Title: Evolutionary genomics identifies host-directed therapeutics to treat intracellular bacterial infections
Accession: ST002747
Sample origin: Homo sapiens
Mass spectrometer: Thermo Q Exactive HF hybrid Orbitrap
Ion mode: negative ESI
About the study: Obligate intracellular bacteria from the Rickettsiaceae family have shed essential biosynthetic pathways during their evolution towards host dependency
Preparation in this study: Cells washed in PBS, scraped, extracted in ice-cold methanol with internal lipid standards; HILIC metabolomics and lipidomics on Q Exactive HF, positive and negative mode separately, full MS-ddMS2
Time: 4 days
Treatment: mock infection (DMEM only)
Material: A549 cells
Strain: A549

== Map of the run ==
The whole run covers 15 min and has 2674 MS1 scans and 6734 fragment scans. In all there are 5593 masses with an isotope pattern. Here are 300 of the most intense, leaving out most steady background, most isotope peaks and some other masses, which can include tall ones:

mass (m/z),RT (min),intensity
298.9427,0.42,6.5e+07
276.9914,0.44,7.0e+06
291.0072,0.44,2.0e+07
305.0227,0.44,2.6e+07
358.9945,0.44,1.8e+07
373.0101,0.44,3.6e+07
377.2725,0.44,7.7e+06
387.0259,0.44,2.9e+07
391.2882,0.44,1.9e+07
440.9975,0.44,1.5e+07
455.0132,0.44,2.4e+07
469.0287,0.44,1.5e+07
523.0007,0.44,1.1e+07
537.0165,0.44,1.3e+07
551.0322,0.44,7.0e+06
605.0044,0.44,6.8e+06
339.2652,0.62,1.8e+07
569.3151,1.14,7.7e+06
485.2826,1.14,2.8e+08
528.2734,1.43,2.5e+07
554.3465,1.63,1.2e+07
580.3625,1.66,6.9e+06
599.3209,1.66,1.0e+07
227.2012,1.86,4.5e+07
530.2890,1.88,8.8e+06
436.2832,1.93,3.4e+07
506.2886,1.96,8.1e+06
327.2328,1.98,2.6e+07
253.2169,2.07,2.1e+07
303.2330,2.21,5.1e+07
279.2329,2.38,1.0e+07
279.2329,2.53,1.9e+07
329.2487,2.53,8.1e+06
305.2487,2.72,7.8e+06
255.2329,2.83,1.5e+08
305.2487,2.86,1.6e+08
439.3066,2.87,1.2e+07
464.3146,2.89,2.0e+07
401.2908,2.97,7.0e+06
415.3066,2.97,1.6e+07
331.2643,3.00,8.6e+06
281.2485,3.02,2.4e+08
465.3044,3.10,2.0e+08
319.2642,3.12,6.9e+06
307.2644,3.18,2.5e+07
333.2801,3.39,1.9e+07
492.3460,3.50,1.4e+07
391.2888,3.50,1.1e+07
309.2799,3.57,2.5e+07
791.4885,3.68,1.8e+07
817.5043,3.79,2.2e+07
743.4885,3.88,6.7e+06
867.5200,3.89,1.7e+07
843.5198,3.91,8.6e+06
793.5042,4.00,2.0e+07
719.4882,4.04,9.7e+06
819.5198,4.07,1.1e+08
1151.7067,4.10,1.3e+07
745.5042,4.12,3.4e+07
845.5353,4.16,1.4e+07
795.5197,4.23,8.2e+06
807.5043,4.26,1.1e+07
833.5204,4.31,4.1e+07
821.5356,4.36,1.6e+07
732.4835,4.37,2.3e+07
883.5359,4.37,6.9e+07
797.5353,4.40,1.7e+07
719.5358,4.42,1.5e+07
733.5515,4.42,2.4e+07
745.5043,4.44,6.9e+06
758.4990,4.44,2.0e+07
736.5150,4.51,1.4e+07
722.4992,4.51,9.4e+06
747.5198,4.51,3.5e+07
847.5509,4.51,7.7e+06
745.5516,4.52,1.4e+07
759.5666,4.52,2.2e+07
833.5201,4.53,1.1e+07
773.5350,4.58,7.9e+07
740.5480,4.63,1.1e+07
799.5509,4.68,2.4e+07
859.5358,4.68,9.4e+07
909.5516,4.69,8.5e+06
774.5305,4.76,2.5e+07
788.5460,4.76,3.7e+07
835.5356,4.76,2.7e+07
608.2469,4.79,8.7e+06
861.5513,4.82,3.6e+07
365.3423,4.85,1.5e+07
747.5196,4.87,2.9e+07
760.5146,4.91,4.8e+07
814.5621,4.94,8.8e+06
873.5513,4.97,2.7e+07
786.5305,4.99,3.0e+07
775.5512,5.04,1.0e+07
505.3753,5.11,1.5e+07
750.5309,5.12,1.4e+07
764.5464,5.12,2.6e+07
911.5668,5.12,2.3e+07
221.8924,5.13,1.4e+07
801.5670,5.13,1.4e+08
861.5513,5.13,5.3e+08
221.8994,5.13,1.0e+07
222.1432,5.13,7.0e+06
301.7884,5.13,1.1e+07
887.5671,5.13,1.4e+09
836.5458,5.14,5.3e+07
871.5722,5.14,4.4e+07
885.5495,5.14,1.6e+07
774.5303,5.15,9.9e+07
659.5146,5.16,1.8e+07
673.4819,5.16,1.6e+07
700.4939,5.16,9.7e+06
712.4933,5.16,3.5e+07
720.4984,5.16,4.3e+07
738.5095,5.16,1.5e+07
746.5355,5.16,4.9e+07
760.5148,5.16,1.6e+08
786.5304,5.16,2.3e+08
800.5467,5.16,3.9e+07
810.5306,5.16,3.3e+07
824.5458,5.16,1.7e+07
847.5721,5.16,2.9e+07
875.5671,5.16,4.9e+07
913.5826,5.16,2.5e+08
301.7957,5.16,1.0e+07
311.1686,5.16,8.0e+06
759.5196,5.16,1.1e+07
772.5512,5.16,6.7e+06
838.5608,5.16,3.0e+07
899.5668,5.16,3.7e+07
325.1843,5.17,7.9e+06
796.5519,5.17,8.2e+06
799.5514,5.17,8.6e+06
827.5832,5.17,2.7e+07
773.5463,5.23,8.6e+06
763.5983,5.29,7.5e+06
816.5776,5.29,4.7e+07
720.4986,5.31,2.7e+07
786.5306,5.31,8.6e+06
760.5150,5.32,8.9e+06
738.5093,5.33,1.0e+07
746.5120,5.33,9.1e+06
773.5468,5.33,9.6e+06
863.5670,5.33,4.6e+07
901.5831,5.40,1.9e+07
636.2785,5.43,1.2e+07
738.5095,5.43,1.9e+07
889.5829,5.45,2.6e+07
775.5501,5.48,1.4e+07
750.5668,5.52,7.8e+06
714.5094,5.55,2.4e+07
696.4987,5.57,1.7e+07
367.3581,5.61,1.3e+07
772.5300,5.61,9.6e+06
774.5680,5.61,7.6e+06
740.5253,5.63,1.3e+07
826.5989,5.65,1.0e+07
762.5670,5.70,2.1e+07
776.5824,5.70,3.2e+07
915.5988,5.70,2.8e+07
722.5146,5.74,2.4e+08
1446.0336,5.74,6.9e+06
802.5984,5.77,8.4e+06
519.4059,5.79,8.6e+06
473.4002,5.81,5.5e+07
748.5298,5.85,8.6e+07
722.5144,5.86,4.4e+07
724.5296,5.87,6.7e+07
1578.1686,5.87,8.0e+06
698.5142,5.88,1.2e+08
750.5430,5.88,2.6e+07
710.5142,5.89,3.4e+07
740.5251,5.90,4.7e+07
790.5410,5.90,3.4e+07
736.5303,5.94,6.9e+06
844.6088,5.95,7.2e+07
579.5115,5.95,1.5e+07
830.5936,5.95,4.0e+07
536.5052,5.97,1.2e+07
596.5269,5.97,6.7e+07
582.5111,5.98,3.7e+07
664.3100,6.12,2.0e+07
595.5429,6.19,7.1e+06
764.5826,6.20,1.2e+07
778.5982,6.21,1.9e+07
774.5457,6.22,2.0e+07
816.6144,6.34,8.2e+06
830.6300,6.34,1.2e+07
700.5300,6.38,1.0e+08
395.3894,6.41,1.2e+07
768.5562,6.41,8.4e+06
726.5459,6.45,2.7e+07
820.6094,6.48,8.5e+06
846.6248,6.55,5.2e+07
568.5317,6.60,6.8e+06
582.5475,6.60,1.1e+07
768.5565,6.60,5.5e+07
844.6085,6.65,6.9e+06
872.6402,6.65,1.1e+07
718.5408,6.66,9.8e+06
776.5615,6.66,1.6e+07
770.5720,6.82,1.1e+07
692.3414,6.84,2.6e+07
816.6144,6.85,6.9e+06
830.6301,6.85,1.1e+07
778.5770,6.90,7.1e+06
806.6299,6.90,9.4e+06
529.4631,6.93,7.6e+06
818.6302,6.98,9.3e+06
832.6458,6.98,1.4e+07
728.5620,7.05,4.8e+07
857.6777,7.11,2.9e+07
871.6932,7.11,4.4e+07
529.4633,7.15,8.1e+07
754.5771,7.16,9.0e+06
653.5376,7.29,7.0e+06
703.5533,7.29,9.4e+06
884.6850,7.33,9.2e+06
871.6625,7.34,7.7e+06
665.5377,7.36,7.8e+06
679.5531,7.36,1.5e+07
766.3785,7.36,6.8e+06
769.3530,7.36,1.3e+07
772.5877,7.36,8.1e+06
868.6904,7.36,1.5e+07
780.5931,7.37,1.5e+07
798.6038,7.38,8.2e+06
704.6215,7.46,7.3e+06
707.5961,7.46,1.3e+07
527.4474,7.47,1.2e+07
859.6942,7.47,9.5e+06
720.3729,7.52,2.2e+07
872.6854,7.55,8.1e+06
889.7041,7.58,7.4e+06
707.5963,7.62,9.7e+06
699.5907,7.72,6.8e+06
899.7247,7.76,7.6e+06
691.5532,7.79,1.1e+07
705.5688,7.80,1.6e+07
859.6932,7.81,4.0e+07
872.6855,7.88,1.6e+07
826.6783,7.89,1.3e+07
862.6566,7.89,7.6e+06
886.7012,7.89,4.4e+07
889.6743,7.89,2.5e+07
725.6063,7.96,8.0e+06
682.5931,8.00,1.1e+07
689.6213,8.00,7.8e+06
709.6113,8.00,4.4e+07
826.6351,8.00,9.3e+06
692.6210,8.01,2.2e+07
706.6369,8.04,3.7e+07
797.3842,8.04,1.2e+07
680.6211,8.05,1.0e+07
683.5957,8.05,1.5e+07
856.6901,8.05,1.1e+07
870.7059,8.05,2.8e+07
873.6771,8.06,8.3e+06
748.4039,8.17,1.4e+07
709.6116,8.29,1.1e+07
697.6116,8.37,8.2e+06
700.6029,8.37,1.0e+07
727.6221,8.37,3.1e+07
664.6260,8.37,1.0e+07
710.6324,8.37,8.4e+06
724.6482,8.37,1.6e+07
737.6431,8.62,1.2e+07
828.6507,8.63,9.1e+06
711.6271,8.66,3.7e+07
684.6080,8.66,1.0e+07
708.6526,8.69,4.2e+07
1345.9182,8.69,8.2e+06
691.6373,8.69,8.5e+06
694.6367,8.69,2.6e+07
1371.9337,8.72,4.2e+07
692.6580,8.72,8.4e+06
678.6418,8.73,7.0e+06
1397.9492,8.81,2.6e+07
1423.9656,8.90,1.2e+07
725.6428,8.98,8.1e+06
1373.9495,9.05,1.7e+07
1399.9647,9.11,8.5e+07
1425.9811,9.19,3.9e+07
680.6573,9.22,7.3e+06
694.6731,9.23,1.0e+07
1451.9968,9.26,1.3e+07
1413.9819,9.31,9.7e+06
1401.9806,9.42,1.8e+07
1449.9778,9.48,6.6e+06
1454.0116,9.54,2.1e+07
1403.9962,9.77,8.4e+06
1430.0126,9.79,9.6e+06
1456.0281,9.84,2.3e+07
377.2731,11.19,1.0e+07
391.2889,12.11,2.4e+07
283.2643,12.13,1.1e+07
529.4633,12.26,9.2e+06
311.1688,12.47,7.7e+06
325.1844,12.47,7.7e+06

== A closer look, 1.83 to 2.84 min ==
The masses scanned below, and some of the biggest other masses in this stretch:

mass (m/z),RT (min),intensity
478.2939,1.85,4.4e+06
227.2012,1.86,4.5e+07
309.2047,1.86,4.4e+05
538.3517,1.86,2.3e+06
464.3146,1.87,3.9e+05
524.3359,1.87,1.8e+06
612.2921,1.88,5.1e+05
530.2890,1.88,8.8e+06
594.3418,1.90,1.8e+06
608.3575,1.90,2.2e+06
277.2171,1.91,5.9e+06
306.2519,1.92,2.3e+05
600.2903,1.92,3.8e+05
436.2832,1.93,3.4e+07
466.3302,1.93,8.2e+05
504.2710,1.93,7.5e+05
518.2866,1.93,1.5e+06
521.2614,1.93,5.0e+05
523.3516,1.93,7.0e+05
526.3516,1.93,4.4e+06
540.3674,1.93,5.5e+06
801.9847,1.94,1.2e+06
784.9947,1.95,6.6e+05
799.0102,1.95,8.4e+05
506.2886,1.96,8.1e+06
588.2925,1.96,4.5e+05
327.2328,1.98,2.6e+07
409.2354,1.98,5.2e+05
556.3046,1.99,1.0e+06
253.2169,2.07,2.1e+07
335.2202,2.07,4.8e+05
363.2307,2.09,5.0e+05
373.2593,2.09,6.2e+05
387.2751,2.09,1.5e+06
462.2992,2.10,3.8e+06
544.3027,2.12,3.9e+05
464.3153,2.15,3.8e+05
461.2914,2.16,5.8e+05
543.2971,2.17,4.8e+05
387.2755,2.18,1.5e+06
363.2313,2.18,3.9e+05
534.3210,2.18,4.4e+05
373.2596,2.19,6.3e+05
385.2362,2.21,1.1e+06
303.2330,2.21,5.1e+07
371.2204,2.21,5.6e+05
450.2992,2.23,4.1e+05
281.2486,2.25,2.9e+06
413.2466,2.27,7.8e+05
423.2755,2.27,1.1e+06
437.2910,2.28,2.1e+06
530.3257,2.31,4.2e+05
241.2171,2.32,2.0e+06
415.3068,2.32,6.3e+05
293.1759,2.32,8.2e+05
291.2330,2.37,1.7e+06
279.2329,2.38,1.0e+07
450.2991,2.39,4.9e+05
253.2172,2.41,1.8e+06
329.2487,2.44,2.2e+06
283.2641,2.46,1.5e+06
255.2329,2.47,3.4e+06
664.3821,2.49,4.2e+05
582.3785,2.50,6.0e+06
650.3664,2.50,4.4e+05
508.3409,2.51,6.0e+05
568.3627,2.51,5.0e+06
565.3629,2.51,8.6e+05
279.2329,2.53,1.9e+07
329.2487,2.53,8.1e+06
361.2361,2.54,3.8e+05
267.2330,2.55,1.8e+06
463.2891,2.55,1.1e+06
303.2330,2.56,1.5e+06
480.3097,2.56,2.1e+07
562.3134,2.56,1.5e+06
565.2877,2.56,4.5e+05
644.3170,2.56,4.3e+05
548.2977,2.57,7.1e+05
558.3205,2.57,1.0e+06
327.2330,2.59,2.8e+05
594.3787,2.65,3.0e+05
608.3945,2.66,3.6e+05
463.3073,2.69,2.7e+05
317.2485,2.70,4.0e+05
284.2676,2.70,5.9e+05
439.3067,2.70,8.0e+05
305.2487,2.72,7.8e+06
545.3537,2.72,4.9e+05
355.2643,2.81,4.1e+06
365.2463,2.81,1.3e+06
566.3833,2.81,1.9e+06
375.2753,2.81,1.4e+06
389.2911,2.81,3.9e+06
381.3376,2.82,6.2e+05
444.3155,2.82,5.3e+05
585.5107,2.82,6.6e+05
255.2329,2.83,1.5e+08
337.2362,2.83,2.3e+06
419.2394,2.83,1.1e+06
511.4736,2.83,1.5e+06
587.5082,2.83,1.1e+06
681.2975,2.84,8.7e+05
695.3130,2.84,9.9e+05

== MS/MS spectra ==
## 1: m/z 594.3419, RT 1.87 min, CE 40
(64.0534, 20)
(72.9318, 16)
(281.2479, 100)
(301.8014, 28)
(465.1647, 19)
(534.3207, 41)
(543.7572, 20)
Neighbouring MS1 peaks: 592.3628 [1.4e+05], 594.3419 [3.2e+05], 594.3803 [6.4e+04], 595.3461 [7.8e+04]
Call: Tentatively the lipid PE 22:1 (C27H52NO8P, [M+HCOO]-).
Annotated peaks: 534.3207 = C26H49NO8P- loss of C2H4O2; 281.2479 = C18H33O2-

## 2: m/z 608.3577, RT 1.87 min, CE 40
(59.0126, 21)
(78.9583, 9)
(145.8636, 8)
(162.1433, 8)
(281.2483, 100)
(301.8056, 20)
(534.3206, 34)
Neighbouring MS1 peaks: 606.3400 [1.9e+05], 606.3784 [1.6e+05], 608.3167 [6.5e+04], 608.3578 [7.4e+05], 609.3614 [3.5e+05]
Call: Elutes with scan 1, and the two masses fit one molecule, C27H52NO8P, as [M+HCOO]- there and [M+CH3COO]- here. So this ion is probably C29H55NO10P-.
Annotated peaks: 534.3206 = C26H49NO8P- loss of C3H6O2; 281.2483 = C18H33O2-; 78.9583 = O3P-

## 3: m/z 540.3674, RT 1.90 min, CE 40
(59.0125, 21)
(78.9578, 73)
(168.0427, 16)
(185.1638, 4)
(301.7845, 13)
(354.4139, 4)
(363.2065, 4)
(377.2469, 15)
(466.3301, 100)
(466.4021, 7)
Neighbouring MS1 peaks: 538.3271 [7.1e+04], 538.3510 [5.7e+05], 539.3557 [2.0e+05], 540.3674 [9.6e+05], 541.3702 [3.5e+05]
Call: Tentatively the lipid PC O-16:0 (C24H52NO6P, [M+CH3COO]-).
Annotated peaks: 466.3301 = C23H49NO6P- loss of C3H6O2; 377.2469 = C19H38O5P- loss of C7H17NO3; 168.0427 = C4H11NO4P-

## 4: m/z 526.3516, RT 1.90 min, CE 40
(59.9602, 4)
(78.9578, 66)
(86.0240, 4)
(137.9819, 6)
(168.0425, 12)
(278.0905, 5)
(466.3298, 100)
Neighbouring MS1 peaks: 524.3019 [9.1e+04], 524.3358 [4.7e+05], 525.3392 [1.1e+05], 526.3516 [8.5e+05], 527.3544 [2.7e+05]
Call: Elutes with scan 3, and together they fit one molecule, C24H52NO6P, as [M+CH3COO]- there and [M+HCOO]- here. Tentatively the lipid LPC O-16:0 (C24H52NO6P, [M+HCOO]-).
Annotated peaks: 466.3298 = C23H49NO6P- loss of C2H4O2; 168.0425 = C4H11NO4P-; 86.0240 = C3H4NO2-

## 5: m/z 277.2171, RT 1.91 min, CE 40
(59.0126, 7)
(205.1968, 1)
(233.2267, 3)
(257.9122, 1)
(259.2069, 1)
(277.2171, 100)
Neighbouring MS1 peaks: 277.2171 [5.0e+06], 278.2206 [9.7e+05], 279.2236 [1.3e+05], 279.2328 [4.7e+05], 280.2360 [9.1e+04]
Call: The ion is C18H29O2-.

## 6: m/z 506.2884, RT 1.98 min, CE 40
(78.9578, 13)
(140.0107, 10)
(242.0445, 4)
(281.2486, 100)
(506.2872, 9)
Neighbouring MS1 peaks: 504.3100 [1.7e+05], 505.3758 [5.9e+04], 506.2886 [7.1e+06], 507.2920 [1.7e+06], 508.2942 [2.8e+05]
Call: Ion C24H45NO8P-, likely [M-H]- of C24H46NO8P; structure open. Class: Glycerophospholipids.
Candidates for C24H46NO8P [M-H]-, with the chance of each: CCCCCCCCC=CCCCCCCCC(=O)OCC(COP(=O)(O)OCCN)OC=O (in silico), p=15%; CCCCCCCCC=CCCCCCCCC(=O)OC(COC=O)COP(=O)(O)OCCN (in silico), p=8%; not listed, p=77%
Annotated peaks: 506.2872 = precursor; 281.2486 = C18H33O2-; 140.0107 = C2H7NO4P-

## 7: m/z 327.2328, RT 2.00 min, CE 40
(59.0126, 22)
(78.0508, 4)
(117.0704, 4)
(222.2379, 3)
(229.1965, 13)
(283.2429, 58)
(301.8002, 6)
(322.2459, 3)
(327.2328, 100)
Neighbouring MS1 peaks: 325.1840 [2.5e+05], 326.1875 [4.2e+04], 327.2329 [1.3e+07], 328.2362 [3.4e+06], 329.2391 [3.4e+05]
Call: Lipid FA 22:6 (C22H32O2, [M-H]-); chains and positions are not fixed.
Annotated peaks: 327.2328 = precursor; 283.2429 = C21H31- loss of CO2; 229.1965 = C17H25- loss of C5H6O2; 117.0704 = C9H9-

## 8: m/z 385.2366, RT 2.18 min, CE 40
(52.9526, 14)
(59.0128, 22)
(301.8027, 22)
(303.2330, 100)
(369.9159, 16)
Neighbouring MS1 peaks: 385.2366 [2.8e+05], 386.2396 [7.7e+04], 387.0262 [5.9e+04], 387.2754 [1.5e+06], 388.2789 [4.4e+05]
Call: Ion formula probably C24H33O4-.
Annotated peaks: 303.2330 = C20H31O2- loss of C4H2O2

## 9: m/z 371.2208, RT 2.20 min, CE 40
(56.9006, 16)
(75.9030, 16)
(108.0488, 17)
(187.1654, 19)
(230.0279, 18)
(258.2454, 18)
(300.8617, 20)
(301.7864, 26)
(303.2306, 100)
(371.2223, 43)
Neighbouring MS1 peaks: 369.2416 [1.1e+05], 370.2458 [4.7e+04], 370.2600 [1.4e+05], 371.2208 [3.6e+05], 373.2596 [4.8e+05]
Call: Ion formula probably C21H32NaO4-. This ion alone may not settle the call. Some main peaks are unassigned, so the spectrum may be mixed.

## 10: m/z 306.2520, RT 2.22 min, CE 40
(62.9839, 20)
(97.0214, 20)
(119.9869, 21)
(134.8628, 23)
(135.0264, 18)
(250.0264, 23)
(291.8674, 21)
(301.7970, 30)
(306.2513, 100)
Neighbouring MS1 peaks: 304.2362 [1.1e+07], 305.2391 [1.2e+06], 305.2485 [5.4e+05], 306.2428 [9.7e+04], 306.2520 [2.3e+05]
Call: Ion formula probably C20H33O2-. The selected precursor is its M+1 isotope peak.

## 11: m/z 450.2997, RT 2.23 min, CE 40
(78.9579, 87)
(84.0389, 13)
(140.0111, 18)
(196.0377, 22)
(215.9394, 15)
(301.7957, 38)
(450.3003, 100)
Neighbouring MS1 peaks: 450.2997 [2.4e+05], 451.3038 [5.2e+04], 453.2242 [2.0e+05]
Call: The ion is C22H45NO6P-.

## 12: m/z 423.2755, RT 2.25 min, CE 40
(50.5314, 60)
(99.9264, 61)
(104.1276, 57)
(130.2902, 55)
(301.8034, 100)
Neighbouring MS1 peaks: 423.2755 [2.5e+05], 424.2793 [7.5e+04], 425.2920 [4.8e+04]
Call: Ion formula probably C24H39O6-. Some main peaks are unassigned, so the spectrum may be mixed.

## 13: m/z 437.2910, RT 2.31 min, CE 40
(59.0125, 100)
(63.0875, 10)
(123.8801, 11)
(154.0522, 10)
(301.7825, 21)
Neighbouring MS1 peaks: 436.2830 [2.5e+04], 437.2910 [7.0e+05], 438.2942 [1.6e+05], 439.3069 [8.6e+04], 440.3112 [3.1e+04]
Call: Comes out with scan 12, and together they fit one molecule, C23H38O4, as [M+HCOO]- there and [M+CH3COO]- here. Going by this scan only: Ion formula probably C23H42NaO6-. This ion alone may not settle the call.

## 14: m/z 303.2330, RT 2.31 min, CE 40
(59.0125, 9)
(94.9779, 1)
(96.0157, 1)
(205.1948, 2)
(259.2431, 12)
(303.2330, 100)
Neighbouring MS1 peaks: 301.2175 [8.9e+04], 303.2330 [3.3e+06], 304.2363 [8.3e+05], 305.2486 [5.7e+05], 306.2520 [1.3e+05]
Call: Ion formula probably C20H31O2-. A better scan would help confirm this.

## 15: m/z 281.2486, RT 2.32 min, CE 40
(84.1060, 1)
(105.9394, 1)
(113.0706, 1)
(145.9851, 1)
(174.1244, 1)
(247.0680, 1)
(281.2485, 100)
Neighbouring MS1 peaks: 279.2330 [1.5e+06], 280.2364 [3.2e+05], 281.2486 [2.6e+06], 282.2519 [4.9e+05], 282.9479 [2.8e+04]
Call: Ion formula probably C18H33O2-. A better scan would help confirm this.

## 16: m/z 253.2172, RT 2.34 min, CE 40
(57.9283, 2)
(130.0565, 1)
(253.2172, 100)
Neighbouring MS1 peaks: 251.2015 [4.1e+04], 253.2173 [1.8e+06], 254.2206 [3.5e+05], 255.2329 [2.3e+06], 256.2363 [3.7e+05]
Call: Ion formula probably C16H29O2-. A better scan would help confirm this.

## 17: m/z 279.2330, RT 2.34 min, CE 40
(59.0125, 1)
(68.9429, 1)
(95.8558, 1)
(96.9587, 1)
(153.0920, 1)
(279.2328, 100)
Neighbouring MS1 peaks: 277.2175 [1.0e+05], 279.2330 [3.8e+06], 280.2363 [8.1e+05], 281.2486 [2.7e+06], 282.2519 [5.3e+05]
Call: The ion is C18H31O2-. A better scan would help confirm this.

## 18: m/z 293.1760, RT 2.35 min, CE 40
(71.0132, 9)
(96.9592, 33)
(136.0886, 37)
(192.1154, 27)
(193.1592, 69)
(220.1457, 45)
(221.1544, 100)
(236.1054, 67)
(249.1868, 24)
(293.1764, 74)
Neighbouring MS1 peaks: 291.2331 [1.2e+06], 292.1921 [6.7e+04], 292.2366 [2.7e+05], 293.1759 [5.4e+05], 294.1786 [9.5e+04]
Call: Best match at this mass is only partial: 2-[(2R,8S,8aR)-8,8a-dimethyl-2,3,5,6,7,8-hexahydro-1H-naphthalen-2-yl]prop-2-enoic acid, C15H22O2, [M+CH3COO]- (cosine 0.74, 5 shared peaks). Candidate ion formulas, none certain: C17H25O4- 0.76. Under C17H25O4-: fragment formulas: 221.1544 C14H21O2-, 193.1592 C13H21O-, 71.0132 C3H3O2-.

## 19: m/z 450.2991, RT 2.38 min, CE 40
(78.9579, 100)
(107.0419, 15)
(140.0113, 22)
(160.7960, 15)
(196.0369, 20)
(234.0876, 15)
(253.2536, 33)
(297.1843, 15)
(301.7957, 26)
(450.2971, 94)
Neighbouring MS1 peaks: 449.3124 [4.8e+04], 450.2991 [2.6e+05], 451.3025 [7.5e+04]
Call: The ion is C22H45NO6P-. A better scan would help confirm this.

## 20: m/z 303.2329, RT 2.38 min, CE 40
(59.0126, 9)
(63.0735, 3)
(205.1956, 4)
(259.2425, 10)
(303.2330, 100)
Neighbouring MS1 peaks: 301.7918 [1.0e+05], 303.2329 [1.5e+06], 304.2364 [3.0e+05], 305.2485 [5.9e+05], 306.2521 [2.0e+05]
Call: Ion C20H31O2-, likely [M-H]- of C20H32O2; structure open. Class: Fatty Acyls.
Annotated peaks: 303.2330 = precursor; 259.2425 = C19H31- loss of CO2; 205.1956 = C15H25- loss of C5H6O2

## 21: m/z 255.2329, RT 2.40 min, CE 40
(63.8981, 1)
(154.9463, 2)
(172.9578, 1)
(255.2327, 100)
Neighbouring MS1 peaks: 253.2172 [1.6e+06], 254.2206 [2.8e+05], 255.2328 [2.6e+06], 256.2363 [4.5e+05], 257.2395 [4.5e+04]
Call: Ion formula probably C16H31O2-. A better scan would help confirm this.

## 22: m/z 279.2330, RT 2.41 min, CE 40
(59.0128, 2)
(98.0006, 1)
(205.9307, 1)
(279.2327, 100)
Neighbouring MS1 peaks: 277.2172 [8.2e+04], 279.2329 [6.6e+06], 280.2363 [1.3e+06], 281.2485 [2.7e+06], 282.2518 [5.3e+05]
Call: The ion is C18H31O2-. A better scan would help confirm this.

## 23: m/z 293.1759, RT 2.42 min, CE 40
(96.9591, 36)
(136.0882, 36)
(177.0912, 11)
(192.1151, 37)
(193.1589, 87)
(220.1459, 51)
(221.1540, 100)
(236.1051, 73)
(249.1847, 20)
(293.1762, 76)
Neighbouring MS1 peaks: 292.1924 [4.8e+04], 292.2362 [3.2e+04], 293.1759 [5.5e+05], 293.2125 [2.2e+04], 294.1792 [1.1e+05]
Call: Precursor loses CO2 to 249.1847.

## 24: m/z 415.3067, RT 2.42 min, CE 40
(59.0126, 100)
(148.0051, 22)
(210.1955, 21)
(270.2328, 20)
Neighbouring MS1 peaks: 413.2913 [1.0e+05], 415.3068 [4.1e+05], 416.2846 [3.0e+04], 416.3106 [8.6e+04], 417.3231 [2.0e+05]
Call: Ion formula probably C23H43O6-. A better scan would help confirm this.

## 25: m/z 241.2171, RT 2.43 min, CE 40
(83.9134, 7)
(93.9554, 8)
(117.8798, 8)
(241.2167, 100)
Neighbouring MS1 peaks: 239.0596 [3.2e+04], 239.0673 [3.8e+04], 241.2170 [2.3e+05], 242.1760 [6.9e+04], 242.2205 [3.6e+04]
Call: Ion formula probably C15H29O2-. A better scan would help confirm this.

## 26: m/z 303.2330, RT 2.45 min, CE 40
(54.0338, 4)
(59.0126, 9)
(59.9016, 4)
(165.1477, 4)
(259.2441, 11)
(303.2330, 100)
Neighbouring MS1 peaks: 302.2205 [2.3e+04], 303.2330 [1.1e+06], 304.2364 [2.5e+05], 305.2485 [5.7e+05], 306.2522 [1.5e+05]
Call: The ion is C20H31O2-. A better scan would help confirm this.

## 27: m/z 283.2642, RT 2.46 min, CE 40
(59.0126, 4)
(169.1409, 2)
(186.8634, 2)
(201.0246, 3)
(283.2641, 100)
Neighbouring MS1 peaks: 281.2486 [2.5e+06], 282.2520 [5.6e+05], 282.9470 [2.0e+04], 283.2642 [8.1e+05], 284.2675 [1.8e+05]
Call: The ion is C18H35O2-. A better scan would help confirm this.

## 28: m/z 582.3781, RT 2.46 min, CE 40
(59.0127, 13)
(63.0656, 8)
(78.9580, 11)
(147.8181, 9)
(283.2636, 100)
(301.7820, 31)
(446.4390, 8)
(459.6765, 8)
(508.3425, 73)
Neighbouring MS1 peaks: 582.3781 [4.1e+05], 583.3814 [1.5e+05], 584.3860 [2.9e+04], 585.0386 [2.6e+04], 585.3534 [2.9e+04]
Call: The ion is C28H57NO9P-. A better scan would help confirm this.

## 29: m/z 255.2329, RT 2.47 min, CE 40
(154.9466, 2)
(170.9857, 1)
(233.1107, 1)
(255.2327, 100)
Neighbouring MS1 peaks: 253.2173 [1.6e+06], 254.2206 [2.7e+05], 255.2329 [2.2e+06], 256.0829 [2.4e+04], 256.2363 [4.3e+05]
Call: Ion formula probably C16H31O2-. A better scan would help confirm this.

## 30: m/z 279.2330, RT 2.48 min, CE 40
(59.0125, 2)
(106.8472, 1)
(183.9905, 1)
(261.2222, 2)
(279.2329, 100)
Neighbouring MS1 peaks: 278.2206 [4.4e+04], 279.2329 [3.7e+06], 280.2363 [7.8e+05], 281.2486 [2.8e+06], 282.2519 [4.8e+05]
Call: Ion formula probably C18H31O2-.

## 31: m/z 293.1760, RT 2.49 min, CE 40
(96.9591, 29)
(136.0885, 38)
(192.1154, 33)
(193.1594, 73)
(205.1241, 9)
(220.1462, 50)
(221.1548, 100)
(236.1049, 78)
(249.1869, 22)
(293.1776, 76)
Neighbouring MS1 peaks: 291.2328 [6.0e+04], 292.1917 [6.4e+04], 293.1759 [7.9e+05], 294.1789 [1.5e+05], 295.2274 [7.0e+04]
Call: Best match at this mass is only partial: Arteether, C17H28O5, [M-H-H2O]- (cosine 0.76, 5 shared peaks). Candidate ion formulas, none certain: C17H25O4- 0.87. Under C17H25O4-: peaks explained: 221.1548 C14H21O2-, 205.1241 C13H17O2-, 193.1594 C13H21O-.

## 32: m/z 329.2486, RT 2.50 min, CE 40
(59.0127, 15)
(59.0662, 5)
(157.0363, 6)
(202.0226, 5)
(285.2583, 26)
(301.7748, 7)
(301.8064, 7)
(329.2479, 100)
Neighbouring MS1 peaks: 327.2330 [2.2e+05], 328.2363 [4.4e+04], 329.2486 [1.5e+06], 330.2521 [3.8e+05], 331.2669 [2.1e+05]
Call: The ion is C22H33O2-. A better scan would help confirm this.

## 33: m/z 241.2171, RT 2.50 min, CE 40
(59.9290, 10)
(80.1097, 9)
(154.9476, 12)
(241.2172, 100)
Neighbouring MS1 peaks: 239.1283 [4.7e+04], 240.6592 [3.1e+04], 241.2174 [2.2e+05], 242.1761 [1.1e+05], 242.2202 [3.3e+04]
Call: Ion formula probably C15H29O2-. A better scan would help confirm this.

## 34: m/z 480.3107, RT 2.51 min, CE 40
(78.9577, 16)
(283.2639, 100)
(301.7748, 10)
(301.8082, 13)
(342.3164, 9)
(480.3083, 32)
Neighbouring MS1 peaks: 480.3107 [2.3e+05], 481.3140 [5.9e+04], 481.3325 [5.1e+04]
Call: Tentatively the lipid LPE 18:0 (C23H48NO7P, [M-H]-).
Annotated peaks: 480.3083 = precursor; 283.2639 = C18H35O2- loss of C5H12NO5P

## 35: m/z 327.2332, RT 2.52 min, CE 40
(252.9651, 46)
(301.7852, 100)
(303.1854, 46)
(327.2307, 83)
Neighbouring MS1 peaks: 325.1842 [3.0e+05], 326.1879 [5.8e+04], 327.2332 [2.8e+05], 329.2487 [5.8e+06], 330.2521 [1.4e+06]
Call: Ion formula probably C22H31O2-. Some main peaks are unassigned, so the spectrum may be mixed.

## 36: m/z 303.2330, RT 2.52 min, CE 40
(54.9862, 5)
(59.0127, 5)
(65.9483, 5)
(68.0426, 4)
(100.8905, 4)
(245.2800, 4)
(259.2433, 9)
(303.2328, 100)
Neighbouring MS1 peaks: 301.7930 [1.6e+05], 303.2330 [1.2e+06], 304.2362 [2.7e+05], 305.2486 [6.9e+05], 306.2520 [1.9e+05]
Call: Ion formula probably C20H31O2-. A better scan would help confirm this.

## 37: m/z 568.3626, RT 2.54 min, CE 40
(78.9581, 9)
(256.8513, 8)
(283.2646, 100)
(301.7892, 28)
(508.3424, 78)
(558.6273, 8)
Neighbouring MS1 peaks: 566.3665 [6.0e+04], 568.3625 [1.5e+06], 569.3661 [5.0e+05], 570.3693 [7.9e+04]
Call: lysophosphatidylcholine; LPC 18:0; C26H54NO7P; [M+HCOO]-. The spectrum gives chain length, not branching or attachment site.
Annotated peaks: 283.2646 = C18H35O2-; 78.9581 = O3P-

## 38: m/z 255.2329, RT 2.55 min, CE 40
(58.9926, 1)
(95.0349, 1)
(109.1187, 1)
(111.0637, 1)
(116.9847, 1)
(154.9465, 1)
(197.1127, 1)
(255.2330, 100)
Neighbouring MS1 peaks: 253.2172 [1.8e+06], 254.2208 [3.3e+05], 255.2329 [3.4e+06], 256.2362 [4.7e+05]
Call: Ion formula probably C16H31O2-. A better scan would help confirm this.

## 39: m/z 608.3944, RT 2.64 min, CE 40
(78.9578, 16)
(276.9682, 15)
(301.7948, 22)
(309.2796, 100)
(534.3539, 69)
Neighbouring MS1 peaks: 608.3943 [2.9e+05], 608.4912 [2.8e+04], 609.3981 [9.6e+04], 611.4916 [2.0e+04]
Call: The ion is C30H59NO9P-.

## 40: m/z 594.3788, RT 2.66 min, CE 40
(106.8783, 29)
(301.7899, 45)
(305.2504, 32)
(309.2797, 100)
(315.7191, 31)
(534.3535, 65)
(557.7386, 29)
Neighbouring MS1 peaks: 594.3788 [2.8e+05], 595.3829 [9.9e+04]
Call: Fragments are those of a lysophosphatidylcholine. Mass fits LPC 20:1, C28H56NO7P, as [M+HCOO]-.
Annotated peaks: 309.2797 = C20H37O2-

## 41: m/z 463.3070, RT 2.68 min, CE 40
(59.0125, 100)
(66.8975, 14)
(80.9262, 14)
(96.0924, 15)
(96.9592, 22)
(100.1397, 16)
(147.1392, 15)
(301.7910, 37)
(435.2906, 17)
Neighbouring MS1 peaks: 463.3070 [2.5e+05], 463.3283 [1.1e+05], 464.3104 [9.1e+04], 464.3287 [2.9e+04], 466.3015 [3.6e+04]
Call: Ion formula probably C27H43O6-. Some main peaks are unassigned, so the spectrum may be mixed.

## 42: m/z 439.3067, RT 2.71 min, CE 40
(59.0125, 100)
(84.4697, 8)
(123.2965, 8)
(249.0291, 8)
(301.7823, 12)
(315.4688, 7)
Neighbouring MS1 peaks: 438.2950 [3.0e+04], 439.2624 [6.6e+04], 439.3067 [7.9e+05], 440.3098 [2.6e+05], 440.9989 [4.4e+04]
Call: Ion formula probably C23H44NaO6-. This ion alone may not settle the call.

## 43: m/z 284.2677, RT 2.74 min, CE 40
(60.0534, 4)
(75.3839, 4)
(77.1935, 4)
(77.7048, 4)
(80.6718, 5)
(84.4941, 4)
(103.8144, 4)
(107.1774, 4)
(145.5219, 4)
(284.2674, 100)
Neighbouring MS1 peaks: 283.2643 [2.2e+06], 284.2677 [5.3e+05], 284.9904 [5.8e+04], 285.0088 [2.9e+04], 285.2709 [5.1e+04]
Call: Ion formula probably C18H35O2-. The selected precursor is its M+1 isotope peak.

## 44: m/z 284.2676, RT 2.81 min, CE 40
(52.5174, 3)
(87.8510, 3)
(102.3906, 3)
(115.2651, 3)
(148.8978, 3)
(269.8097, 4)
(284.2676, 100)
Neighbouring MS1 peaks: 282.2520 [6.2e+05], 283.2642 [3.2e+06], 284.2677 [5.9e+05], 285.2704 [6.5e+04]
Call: Ion formula probably C18H35O2-. The selected precursor is its M+1 isotope peak.

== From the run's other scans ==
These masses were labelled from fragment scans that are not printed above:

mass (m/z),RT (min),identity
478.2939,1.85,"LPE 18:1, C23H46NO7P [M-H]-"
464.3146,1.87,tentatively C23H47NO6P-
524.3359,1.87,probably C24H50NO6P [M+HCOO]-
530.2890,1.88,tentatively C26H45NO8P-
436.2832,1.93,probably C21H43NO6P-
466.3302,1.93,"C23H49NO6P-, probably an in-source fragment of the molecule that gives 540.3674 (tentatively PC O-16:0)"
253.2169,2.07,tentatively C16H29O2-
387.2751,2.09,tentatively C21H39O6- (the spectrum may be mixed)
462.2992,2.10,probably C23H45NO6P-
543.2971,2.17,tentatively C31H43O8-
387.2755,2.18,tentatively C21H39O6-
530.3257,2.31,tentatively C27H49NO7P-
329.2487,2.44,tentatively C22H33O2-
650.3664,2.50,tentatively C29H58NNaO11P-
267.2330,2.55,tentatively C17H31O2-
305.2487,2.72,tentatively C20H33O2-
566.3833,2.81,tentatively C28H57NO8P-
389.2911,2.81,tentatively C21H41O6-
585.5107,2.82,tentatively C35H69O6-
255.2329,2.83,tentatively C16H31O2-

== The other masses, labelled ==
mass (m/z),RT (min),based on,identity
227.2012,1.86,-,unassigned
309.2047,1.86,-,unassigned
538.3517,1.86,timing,probably [M+CH3COO]- of the molecule that gives 524.3359 (C24H50NO6P)
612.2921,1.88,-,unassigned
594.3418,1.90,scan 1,"tentatively PE 22:1, C27H52NO8P [M+HCOO]-"
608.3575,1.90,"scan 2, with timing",probably [M+CH3COO]- of the molecule that gives 594.3418 (tentatively PE 22:1)
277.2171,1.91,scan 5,probably C18H29O2-
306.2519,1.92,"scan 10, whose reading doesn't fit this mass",unassigned
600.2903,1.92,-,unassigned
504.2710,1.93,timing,probably [M-H+HCOONa]- of the molecule that gives 436.2832 (C21H44NO6P)
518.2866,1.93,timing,probably [M-H+CH3COONa]- of the molecule that gives 436.2832 (C21H44NO6P)
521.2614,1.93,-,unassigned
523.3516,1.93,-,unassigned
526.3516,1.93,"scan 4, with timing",probably [M+HCOO]- of the molecule that gives 540.3674 (tentatively PC O-16:0)
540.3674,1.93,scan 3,"tentatively PC O-16:0, C24H52NO6P [M+CH3COO]-"
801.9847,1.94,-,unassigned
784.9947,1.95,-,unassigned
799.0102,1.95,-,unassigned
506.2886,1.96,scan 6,probably C24H46NO8P [M-H]-
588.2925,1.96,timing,probably [M-H+CH3COONa]- of the molecule that gives 506.2886 (C24H46NO8P)
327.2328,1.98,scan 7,"FA 22:6, C22H32O2 [M-H]-"
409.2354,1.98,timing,probably [M-H+CH3COONa]- of the molecule that gives 327.2328 (FA 22:6)
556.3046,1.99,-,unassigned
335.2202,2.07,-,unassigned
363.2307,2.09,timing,probably [M+Cl]- of the molecule that gives 387.2751 (tentatively C19H36O4)
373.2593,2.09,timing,probably [M+HCOO]- of the molecule that gives 387.2751 (tentatively C19H36O4)
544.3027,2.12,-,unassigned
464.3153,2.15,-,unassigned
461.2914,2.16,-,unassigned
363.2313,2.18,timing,probably [M+Cl]- of the molecule that gives 387.2755 (tentatively C19H36O4)
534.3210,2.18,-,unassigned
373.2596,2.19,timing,probably [M+HCOO]- of the molecule that gives 387.2755 (tentatively C19H36O4)
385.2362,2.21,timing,probably [M-H+CH3COONa]- of the molecule that gives 303.2330 (tentatively C20H32O2)
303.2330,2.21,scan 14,"tentatively C20H31O2-, which with 371.2204 and 385.2362 fits [M-H]- of C20H32O2"
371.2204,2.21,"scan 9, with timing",probably [M-H+HCOONa]- of the molecule that gives 303.2330 (tentatively C20H32O2)
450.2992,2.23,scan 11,probably C22H45NO6P-
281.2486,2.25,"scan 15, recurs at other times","tentatively C18H33O2- (perhaps background, or a peak's tail)"
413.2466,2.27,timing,probably [M+Cl]- of the molecule that gives 423.2755 (tentatively C23H38O4)
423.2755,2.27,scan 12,"tentatively C24H39O6- (the spectrum may be mixed), which with 413.2466 fits [M+HCOO]- of C23H38O4"
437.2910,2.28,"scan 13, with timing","tentatively C23H42NaO6-, though it may just be [M+CH3COO]- of the molecule that gives 423.2755 (tentatively C23H38O4)"
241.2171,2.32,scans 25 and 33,tentatively C15H29O2-
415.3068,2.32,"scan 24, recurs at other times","tentatively C23H43O6- (perhaps background, or a peak's tail)"
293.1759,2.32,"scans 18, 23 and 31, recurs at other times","unassigned (perhaps background, or a peak's tail)"
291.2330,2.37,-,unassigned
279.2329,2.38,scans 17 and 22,probably C18H31O2-
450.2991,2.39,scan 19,probably C22H45NO6P-
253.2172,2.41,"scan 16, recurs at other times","tentatively C16H29O2- (perhaps background, or a peak's tail)"
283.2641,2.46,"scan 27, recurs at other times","probably C18H35O2- (perhaps background, or a peak's tail)"
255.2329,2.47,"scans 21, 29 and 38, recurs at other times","tentatively C16H31O2- (perhaps background, or a peak's tail)"
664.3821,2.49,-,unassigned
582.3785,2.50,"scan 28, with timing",probably [M+CH3COO]- of the molecule that gives 568.3627 (LPC 18:0)
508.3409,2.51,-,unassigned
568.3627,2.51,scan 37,"LPC 18:0, C26H54NO7P [M+HCOO]-"
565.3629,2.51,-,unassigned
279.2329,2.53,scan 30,tentatively C18H31O2-
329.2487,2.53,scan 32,probably C22H33O2-
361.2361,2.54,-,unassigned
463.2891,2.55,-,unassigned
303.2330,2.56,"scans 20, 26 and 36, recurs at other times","probably C20H32O2 [M-H]- (perhaps background, or a peak's tail)"
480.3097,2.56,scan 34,"tentatively LPE 18:0, C23H48NO7P [M-H]-"
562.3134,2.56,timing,probably [M-H+CH3COONa]- of the molecule that gives 480.3097 (tentatively LPE 18:0)
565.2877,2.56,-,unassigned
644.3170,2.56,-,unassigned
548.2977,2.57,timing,probably [M-H+HCOONa]- of the molecule that gives 480.3097 (tentatively LPE 18:0)
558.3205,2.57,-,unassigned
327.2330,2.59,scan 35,tentatively C22H31O2- (the spectrum may be mixed)
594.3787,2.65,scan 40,"LPC 20:1, C28H56NO7P [M+HCOO]-"
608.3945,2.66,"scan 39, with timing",probably [M+CH3COO]- of the molecule that gives 594.3787 (LPC 20:1)
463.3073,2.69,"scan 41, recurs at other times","tentatively C27H43O6- (the spectrum may be mixed) (perhaps background, or a peak's tail)"
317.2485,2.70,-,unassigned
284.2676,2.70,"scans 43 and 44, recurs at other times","perhaps an isotope peak of C18H35O2- (perhaps background, or a peak's tail)"
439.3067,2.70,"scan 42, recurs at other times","tentatively C23H44NaO6- (perhaps background, or a peak's tail)"
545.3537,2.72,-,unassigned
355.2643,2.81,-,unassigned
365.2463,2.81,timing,probably [M+Cl]- of the molecule that gives 389.2911 (tentatively C19H38O4)
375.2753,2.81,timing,probably [M+HCOO]- of the molecule that gives 389.2911 (tentatively C19H38O4)
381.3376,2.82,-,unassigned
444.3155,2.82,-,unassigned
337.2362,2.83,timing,probably [M-H+CH3COONa]- of the molecule that gives 255.2329 (tentatively C16H32O2)
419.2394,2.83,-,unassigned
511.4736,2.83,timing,probably [2M-H]- of the molecule that gives 255.2329 (tentatively C16H32O2)
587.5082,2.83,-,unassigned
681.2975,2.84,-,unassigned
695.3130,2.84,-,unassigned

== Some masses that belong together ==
- At 1.87 min, 2 masses probably come from one molecule, C24H50NO6P: 524.3359 [M+HCOO]- and 538.3517 [M+CH3COO]-.
- At 1.90 min, 2 masses probably come from one molecule, tentatively PE 22:1 (C27H52NO8P): 594.3418 [M+HCOO]- and 608.3575 [M+CH3COO]-.
- At 1.93 min, 3 masses probably come from one molecule, tentatively PC O-16:0 (C24H52NO6P): 540.3674 [M+CH3COO]-, 526.3516 [M+HCOO]- and 466.3302 fragment.
- At 1.93 min, 3 masses probably come from one molecule, C21H44NO6P: 436.2832 [M-H]-, 504.2710 [M-H+HCOONa]- and 518.2866 [M-H+CH3COONa]-.
- At 1.96 min, 2 masses probably come from one molecule, C24H46NO8P: 506.2886 [M-H]- and 588.2925 [M-H+CH3COONa]-.
- At 1.98 min, 2 masses probably come from one molecule, FA 22:6 (C22H32O2): 327.2328 [M-H]- and 409.2354 [M-H+CH3COONa]-.
- At 2.09 min, 3 masses probably come from one molecule, C19H36O4: 387.2751 [M+CH3COO]-, 373.2593 [M+HCOO]- and 363.2307 [M+Cl]-.
- At 2.18 min, 3 masses probably come from one molecule, C19H36O4: 387.2755 [M+CH3COO]-, 373.2596 [M+HCOO]- and 363.2313 [M+Cl]-.
- At 2.21 min, 3 masses probably come from one molecule, C20H32O2: 303.2330 [M-H]-, 371.2204 [M-H+HCOONa]- and 385.2362 [M-H+CH3COONa]-.
- At 2.27 min, 2 masses probably come from one molecule, C23H38O4: 423.2755 [M+HCOO]- and 413.2466 [M+Cl]-.
- At 2.51 min, 2 masses probably come from one molecule, LPC 18:0 (C26H54NO7P): 568.3627 [M+HCOO]- and 582.3785 [M+CH3COO]-.
- At 2.56 min, 3 masses probably come from one molecule, tentatively LPE 18:0 (C23H48NO7P): 480.3097 [M-H]-, 548.2977 [M-H+HCOONa]- and 562.3134 [M-H+CH3COONa]-.
- At 2.65 min, 2 masses probably come from one molecule, LPC 20:1 (C28H56NO7P): 594.3787 [M+HCOO]- and 608.3945 [M+CH3COO]-.
- At 2.81 min, 3 masses probably come from one molecule, C19H38O4: 389.2911 [M+CH3COO]-, 375.2753 [M+HCOO]- and 365.2463 [M+Cl]-.
- At 2.83 min, 3 masses probably come from one molecule, C16H32O2: 255.2329 [M-H]-, 337.2362 [M-H+CH3COONa]- and 511.4736 [2M-H]-.